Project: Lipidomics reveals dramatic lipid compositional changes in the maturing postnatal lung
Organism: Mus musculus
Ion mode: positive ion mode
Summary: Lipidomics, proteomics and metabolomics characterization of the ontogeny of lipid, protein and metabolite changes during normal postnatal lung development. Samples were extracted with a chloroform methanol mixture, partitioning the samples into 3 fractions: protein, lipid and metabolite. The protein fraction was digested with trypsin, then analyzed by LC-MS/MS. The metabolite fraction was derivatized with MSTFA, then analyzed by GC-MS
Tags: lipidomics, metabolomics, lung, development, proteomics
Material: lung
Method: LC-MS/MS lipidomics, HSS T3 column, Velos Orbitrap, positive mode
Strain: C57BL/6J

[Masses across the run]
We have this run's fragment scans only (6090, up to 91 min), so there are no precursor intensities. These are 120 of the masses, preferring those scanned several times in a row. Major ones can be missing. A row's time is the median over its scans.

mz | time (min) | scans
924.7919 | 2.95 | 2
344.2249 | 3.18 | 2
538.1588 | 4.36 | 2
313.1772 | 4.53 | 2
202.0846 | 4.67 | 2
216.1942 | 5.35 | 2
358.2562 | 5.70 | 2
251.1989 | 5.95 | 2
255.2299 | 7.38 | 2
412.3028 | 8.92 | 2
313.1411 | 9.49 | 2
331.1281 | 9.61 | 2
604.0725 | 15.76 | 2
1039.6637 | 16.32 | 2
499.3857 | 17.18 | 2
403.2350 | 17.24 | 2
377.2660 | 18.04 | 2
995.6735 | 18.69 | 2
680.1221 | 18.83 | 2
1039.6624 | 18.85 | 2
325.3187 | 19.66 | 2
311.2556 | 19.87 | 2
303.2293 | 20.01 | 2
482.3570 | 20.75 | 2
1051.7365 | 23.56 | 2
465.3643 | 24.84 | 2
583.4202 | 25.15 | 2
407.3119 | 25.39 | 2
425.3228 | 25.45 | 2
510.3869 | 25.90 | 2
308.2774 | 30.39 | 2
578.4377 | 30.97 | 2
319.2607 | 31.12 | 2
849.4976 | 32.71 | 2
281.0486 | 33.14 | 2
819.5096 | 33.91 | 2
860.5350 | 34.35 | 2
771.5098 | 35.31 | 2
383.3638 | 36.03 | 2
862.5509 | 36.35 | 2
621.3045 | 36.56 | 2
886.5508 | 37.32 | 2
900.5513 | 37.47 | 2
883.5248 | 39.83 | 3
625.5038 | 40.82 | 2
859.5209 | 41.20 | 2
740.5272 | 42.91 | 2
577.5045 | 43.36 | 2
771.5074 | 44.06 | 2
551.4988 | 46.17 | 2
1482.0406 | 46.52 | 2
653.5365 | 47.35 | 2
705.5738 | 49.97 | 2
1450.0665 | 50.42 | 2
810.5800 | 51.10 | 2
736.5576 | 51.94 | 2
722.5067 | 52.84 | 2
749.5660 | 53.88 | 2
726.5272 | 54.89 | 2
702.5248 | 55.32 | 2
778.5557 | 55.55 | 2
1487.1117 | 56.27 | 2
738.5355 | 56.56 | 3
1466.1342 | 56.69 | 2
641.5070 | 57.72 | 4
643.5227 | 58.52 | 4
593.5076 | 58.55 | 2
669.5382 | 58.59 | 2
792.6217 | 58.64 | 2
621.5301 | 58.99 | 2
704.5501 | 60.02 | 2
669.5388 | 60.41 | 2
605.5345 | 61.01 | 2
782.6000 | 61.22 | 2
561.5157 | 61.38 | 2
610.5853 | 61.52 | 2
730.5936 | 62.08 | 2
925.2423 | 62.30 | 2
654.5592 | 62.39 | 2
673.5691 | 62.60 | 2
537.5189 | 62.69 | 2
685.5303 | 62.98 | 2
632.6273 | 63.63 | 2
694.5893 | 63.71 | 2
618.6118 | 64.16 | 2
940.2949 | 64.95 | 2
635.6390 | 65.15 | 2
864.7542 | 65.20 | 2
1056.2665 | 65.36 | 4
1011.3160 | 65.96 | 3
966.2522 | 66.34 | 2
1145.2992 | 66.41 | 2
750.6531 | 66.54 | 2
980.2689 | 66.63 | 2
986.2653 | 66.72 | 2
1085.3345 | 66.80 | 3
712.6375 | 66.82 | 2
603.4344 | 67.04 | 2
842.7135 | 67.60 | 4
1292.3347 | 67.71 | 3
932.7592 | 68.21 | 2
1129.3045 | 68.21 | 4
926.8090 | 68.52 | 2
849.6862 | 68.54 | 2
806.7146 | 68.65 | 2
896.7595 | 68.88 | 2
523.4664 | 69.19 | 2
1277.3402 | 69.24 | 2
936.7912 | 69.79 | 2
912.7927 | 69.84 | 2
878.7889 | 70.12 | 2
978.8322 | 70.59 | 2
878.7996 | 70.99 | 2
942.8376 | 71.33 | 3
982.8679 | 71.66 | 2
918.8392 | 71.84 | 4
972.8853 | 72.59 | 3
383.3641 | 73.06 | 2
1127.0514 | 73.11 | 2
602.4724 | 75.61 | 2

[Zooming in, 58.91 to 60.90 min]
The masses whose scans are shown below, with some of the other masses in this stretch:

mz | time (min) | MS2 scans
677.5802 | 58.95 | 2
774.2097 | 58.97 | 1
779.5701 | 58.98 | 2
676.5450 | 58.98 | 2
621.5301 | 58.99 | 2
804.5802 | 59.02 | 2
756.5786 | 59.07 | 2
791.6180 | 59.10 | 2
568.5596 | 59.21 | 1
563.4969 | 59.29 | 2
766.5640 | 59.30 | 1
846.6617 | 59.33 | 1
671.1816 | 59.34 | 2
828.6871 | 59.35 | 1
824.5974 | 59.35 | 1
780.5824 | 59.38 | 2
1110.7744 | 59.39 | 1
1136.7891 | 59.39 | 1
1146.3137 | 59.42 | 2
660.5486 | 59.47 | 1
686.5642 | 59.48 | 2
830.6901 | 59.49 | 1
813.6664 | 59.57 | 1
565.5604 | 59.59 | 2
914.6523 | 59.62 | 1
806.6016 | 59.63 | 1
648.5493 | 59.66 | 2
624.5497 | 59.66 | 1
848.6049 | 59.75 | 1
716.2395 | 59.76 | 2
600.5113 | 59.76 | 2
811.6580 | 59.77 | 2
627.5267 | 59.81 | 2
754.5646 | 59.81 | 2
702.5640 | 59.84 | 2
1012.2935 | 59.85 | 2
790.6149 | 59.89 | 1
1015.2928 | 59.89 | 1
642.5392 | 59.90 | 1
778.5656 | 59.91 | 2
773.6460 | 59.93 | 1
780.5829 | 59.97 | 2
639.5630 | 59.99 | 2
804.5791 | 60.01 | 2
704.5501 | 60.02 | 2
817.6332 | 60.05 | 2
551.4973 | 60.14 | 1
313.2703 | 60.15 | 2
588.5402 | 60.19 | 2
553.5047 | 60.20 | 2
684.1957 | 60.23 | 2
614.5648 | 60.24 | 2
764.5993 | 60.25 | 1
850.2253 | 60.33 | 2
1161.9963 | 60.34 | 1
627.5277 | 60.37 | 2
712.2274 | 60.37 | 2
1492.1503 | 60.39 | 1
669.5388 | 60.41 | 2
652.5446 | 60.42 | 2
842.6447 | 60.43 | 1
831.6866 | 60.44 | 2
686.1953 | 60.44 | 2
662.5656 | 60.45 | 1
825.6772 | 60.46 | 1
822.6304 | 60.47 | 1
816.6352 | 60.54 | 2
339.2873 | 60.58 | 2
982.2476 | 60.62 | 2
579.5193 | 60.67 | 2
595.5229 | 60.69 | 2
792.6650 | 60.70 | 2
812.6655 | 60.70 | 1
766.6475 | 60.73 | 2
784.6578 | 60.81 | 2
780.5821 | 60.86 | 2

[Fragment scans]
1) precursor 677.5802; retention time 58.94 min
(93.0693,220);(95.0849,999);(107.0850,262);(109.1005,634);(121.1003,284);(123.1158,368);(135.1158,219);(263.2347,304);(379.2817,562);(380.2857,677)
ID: Fragments with one fitting formula: 135.1158 C10H15+, 123.1158 C9H15+, 121.1003 C9H13+, 109.1005 C8H13+, 107.0850 C8H11+, 95.0849 C7H11+, 93.0693 C7H9+.

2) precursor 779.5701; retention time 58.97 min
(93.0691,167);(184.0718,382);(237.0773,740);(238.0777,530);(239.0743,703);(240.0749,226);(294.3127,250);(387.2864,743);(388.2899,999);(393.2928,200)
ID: Fragments with one fitting formula: 93.0691 C7H9+.

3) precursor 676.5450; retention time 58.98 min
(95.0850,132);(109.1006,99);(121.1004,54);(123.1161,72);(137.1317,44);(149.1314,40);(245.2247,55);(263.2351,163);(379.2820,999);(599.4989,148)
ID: Ion formula probably C41H74NO6+.
Peak formulas, by exact mass: m/z 95.0850 C7H11+ | m/z 109.1006 C8H13+ | m/z 121.1004 C9H13+ | m/z 123.1161 C9H15+ | m/z 137.1317 C10H17+ | m/z 149.1314 C11H17+ | m/z 245.2247 C18H29+ | m/z 263.2351 C18H31O+ | m/z 379.2820 C23H39O4+ | m/z 599.4989 C39H67O4+ (loss of C2H7NO2)

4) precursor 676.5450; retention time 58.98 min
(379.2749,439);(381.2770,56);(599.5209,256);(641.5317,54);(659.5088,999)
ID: Ion formula probably C41H74NO6+.

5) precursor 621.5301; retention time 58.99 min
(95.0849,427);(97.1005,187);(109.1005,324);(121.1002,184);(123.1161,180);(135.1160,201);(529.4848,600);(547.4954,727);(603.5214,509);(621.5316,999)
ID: Mass differences fit H2O to 603.5214. Fragments with one fitting formula: 135.1160 C10H15+, 123.1161 C9H15+, 121.1002 C9H13+, 109.1005 C8H13+, 97.1005 C7H13+, 95.0849 C7H11+.

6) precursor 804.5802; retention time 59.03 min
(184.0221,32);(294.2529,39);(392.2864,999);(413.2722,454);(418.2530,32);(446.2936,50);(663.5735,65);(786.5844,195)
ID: Ion formula C47H83NO7P+; adduct and structure open. This scan alone may not settle the call.

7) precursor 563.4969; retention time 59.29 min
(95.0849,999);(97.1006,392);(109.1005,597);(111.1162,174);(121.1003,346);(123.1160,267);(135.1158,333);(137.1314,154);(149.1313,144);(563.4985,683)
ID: Ion formula probably C36H67O4+.
Peak formulas, by exact mass: m/z 95.0849 C7H11+ | m/z 97.1006 C7H13+ | m/z 109.1005 C8H13+ | m/z 111.1162 C8H15+ | m/z 121.1003 C9H13+ | m/z 123.1160 C9H15+ | m/z 135.1158 C10H15+ | m/z 137.1314 C10H17+ | m/z 149.1313 C11H17+ | m/z 563.4985 precursor

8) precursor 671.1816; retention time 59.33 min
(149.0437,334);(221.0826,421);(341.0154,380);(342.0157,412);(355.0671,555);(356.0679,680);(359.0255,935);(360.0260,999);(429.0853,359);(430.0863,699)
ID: Reads as siloxane background ion.

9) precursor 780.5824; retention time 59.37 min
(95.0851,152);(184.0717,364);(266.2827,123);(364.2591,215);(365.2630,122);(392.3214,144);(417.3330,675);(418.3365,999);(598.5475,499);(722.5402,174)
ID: Ion formula probably C45H83NO7P+.

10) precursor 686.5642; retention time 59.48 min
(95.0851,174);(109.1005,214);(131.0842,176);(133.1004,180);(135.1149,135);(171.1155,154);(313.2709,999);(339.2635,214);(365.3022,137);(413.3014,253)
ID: Likely formula C43H72O5 ([M+NH4]+, ion C43H76NO5+).
Peak formulas, by exact mass: m/z 95.0851 C7H11+ | m/z 109.1005 C8H13+ | m/z 131.0842 C10H11+ | m/z 133.1004 C10H13+ | m/z 135.1149 C10H15+ | m/z 171.1155 C13H15+ | m/z 313.2709 C19H37O3+ | m/z 365.3022 C23H41O3+ | m/z 413.3014 C27H41O3+

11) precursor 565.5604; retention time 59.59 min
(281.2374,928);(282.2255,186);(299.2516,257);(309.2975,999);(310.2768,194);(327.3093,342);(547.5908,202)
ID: Ion formula C36H73N2O2+; adduct and structure open. This scan alone may not settle the call. Much of the strong signal is not assigned to this ion.

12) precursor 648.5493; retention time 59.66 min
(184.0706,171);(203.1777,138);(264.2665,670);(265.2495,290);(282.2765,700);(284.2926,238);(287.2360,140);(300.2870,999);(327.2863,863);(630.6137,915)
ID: Not annotated.

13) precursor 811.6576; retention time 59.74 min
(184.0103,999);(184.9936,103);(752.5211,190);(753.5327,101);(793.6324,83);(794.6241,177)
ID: Ion formula probably C47H92N2O6P+. This ion alone may not settle the call.

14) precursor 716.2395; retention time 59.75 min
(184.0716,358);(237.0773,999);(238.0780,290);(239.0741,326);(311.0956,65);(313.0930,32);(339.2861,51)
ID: Candidate ion formulas, none certain: C37H38N3O12+ 0.10.

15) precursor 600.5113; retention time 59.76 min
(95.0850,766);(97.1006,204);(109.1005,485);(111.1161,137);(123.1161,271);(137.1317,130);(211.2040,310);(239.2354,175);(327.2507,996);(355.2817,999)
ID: Likely formula C35H66O6 ([M+NH4]+, ion C35H70NO6+).
Peak formulas, by exact mass: m/z 95.0850 C7H11+ | m/z 97.1006 C7H13+ | m/z 109.1005 C8H13+ | m/z 111.1161 C8H15+ | m/z 123.1161 C9H15+ | m/z 137.1317 C10H17+ | m/z 211.2040 C14H27O+ | m/z 239.2354 C16H31O+ | m/z 327.2507 C19H35O4+ | m/z 355.2817 C21H39O4+

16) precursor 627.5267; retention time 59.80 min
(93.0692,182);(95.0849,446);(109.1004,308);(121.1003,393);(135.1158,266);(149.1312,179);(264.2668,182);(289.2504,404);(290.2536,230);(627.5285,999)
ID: Likely formula C41H72O5 ([M+H-H2O]+, ion C41H71O4+). Likely class: Glycerolipids.
Peak formulas, by exact mass: m/z 93.0692 C7H9+ | m/z 95.0849 C7H11+ | m/z 109.1004 C8H13+ | m/z 121.1003 C9H13+ | m/z 135.1158 C10H15+ | m/z 149.1312 C11H17+ | m/z 289.2504 C20H33O+ | m/z 627.5285 precursor

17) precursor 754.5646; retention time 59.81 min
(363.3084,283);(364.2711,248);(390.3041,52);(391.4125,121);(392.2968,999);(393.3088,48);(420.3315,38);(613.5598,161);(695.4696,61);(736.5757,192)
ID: Ion formula probably C43H81NO7P+.

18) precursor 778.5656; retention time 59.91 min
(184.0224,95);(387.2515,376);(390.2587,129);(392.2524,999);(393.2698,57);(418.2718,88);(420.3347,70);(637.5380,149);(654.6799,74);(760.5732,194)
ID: Tentatively the lipid PE 40:4 (C45H82NO8P, [M+H-H2O]+).
Peak formulas, by exact mass: m/z 387.2515 C24H35O4+ | m/z 392.2524 C19H39NO5P+ | m/z 418.2718 C28H36NO2+

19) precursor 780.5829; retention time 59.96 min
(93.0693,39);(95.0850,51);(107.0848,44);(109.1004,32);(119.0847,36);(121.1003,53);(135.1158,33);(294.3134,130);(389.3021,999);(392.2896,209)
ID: Ion formula C45H83NO7P+; adduct and structure open. Likely class: Glycerophospholipids.
Peak formulas, by exact mass: m/z 95.0850 C7H11+ | m/z 107.0848 C8H11+ | m/z 121.1003 C9H13+ | m/z 294.3134 C20H40N+ | m/z 389.3021 C25H41O3+ | m/z 392.2896 C20H43NO4P+

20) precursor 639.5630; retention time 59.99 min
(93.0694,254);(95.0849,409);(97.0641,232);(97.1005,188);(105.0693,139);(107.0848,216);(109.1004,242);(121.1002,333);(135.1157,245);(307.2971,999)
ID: Ion formula probably C43H75O3+.
Peak formulas, by exact mass: m/z 93.0694 C7H9+ | m/z 95.0849 C7H11+ | m/z 97.0641 C6H9O+ | m/z 97.1005 C7H13+ | m/z 105.0693 C8H9+ | m/z 107.0848 C8H11+ | m/z 109.1004 C8H13+ | m/z 121.1002 C9H13+ | m/z 135.1157 C10H15+ | m/z 307.2971 C21H39O+

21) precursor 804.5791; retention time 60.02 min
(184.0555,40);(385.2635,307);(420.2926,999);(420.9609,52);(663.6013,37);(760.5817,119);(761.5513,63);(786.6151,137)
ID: Ion formula C47H83NO7P+; adduct and structure open. This scan alone may not settle the call.

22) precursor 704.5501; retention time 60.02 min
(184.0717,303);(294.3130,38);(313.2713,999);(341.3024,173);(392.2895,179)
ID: Tentatively the lipid PE O-34:1 (C39H78NO7P, [M+H]+).
Peak formulas, by exact mass: m/z 184.0717 C5H15NO4P+ | m/z 313.2713 C19H37O3+ | m/z 341.3024 C21H41O3+ | m/z 392.2895 C20H43NO4P+

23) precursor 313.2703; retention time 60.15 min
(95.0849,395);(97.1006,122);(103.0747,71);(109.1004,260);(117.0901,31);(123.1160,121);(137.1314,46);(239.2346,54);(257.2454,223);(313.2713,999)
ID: Probably MG 16:0, C19H38O4, as [M+H-H2O]+.
Peak formulas, by exact mass: m/z 95.0849 C7H11+ | m/z 97.1006 C7H13+ | m/z 103.0747 C5H11O2+ | m/z 109.1004 C8H13+ | m/z 117.0901 C6H13O2+ | m/z 123.1160 C9H15+ | m/z 137.1314 C10H17+ | m/z 239.2346 C16H31O+ (loss of C3H6O2) | m/z 257.2454 C16H33O2+ (loss of C3H4O) | m/z 313.2713 precursor

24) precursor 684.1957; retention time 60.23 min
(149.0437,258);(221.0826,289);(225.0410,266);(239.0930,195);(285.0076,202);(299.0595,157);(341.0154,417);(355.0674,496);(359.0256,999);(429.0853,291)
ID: Reads as siloxane background ion.

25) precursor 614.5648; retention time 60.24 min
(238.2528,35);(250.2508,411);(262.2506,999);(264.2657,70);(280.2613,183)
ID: Tentatively the lipid Cer 37:0;O4 (C37H75NO5, [M+H]+). This scan alone may not settle the call.
Peak formulas, by exact mass: m/z 250.2508 C17H32N+ | m/z 262.2506 C18H32N+ | m/z 264.2657 C18H34N+ | m/z 280.2613 C18H34NO+

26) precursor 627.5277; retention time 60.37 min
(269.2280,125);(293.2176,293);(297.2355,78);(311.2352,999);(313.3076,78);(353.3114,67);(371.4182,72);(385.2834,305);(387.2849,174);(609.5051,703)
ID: Ion formula C41H71O4+; adduct and structure open. This scan alone may not settle the call. Much of the strong signal is not assigned to this ion.

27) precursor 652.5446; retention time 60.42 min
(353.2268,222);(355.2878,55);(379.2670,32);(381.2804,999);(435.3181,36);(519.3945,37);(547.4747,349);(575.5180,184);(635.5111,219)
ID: Ion formula C39H74NO6+; adduct and structure open. This scan alone may not settle the call. Much of the strong signal is not assigned to this ion.

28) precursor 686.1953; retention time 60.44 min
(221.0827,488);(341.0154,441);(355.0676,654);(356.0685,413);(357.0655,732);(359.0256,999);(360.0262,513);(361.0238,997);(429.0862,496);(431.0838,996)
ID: No confident match or formula.

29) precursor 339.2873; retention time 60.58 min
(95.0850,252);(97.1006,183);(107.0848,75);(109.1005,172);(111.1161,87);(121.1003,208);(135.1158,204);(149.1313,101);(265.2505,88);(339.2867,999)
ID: Likely formula C21H40O4 ([M+H-H2O]+, ion C21H39O3+).
Peak formulas, by exact mass: m/z 95.0850 C7H11+ | m/z 97.1006 C7H13+ | m/z 107.0848 C8H11+ | m/z 109.1005 C8H13+ | m/z 111.1161 C8H15+ | m/z 121.1003 C9H13+ | m/z 135.1158 C10H15+ | m/z 149.1313 C11H17+ | m/z 265.2505 C18H33O+ (loss of C3H6O2) | m/z 339.2867 precursor

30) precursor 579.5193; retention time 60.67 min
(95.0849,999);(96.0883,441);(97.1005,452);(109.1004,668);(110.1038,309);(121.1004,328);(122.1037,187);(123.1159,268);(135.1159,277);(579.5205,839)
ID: Fragments with one fitting formula: 135.1159 C10H15+, 123.1159 C9H15+, 121.1004 C9H13+, 109.1004 C8H13+, 97.1005 C7H13+, 95.0849 C7H11+. Candidate ion formulas, none certain: C39H67N2O+ 0.11.

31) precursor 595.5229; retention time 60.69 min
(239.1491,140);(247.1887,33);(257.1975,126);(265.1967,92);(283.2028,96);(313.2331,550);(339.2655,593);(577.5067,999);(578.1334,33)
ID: Ion formula C37H71O5+; adduct and structure open. This scan alone may not settle the call. Much of the strong signal is not assigned to this ion.

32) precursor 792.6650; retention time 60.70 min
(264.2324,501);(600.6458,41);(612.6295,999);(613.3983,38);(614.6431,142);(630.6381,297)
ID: Ion formula C48H90NO7+; adduct and structure open. This scan alone may not settle the call.

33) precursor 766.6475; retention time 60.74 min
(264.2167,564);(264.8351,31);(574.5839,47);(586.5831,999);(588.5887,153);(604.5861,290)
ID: Ion formula C46H88NO7+; adduct and structure open. This scan alone may not settle the call.

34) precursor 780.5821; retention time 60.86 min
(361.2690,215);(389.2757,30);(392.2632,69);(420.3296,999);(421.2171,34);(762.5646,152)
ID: Ion formula C45H83NO7P+; adduct and structure open. This scan alone may not settle the call.

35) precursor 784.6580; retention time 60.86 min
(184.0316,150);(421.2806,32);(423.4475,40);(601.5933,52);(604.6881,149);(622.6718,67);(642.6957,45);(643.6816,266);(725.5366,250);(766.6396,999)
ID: Ion formula probably C46H90NO8+.

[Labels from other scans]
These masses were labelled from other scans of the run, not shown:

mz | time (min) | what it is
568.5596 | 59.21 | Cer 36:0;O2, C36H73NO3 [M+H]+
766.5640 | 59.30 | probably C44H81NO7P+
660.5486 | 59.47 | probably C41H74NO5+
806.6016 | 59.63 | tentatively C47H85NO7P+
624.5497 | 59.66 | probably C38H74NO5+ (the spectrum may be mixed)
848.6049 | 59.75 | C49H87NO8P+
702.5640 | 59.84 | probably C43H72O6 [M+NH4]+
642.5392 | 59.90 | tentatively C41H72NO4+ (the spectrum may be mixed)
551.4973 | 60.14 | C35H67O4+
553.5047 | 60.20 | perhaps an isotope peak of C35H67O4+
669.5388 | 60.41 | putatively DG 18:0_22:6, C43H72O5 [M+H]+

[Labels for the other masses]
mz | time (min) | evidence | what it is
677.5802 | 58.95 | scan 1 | unassigned
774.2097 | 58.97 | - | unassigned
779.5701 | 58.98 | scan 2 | unassigned
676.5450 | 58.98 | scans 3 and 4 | tentatively C41H74NO6+
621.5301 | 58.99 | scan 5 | unassigned
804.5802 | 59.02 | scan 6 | probably C47H83NO7P+
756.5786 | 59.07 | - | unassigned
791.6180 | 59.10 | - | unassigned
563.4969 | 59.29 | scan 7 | tentatively C36H67O4+
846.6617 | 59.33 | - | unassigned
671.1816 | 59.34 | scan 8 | probably a siloxane background ion
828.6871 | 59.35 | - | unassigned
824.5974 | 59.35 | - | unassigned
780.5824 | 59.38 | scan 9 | tentatively C45H83NO7P+
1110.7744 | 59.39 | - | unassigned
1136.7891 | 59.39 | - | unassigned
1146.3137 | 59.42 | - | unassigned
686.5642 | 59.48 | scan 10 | probably C43H72O5 [M+NH4]+
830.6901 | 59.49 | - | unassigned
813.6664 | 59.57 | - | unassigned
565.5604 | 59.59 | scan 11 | probably C36H73N2O2+ (the spectrum may be mixed)
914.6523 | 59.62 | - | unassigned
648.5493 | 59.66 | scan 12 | unassigned
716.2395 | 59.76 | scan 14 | unassigned
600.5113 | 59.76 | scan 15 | probably C35H66O6 [M+NH4]+
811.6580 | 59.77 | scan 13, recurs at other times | tentatively C47H92N2O6P+ (perhaps background, or a peak's tail)
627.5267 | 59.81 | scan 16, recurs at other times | probably C41H72O5 [M+H-H2O]+ (perhaps background, or a peak's tail)
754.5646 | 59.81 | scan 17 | tentatively C43H81NO7P+
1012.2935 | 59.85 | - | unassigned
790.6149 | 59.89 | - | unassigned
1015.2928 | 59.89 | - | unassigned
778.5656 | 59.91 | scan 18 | tentatively PE 40:4, C45H82NO8P [M+H-H2O]+
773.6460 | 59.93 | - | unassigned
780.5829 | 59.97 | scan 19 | C45H83NO7P+
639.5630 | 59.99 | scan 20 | tentatively C43H75O3+
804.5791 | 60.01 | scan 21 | probably C47H83NO7P+
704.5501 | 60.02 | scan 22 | tentatively PE O-34:1, C39H78NO7P [M+H]+
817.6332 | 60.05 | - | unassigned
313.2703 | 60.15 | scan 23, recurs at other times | likely MG 16:0, C19H38O4 [M+H-H2O]+ (perhaps background, or a peak's tail)
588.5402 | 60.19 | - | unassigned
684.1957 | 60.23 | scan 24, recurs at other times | probably a siloxane background ion (perhaps background, or a peak's tail)
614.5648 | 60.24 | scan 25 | tentatively Cer 37:0;O4, C37H75NO5 [M+H]+
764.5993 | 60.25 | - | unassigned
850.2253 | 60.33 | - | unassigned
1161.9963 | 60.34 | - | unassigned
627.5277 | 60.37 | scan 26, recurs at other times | probably C41H71O4+ (the spectrum may be mixed) (perhaps background, or a peak's tail)
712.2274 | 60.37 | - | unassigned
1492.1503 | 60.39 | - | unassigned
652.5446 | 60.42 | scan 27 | probably C39H74NO6+ (the spectrum may be mixed)
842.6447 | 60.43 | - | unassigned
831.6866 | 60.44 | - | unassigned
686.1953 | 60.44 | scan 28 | unassigned
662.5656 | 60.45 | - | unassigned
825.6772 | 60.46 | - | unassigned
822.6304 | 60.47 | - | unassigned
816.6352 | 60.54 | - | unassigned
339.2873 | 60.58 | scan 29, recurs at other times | probably C21H40O4 [M+H-H2O]+ (perhaps background, or a peak's tail)
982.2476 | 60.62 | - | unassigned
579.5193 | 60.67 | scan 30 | unassigned
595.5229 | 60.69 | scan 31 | probably C37H71O5+ (the spectrum may be mixed)
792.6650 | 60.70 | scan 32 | probably C48H90NO7+
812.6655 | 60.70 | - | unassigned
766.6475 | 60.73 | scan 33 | probably C46H88NO7+
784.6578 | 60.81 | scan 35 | tentatively C46H90NO8+
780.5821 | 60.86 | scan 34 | probably C45H83NO7P+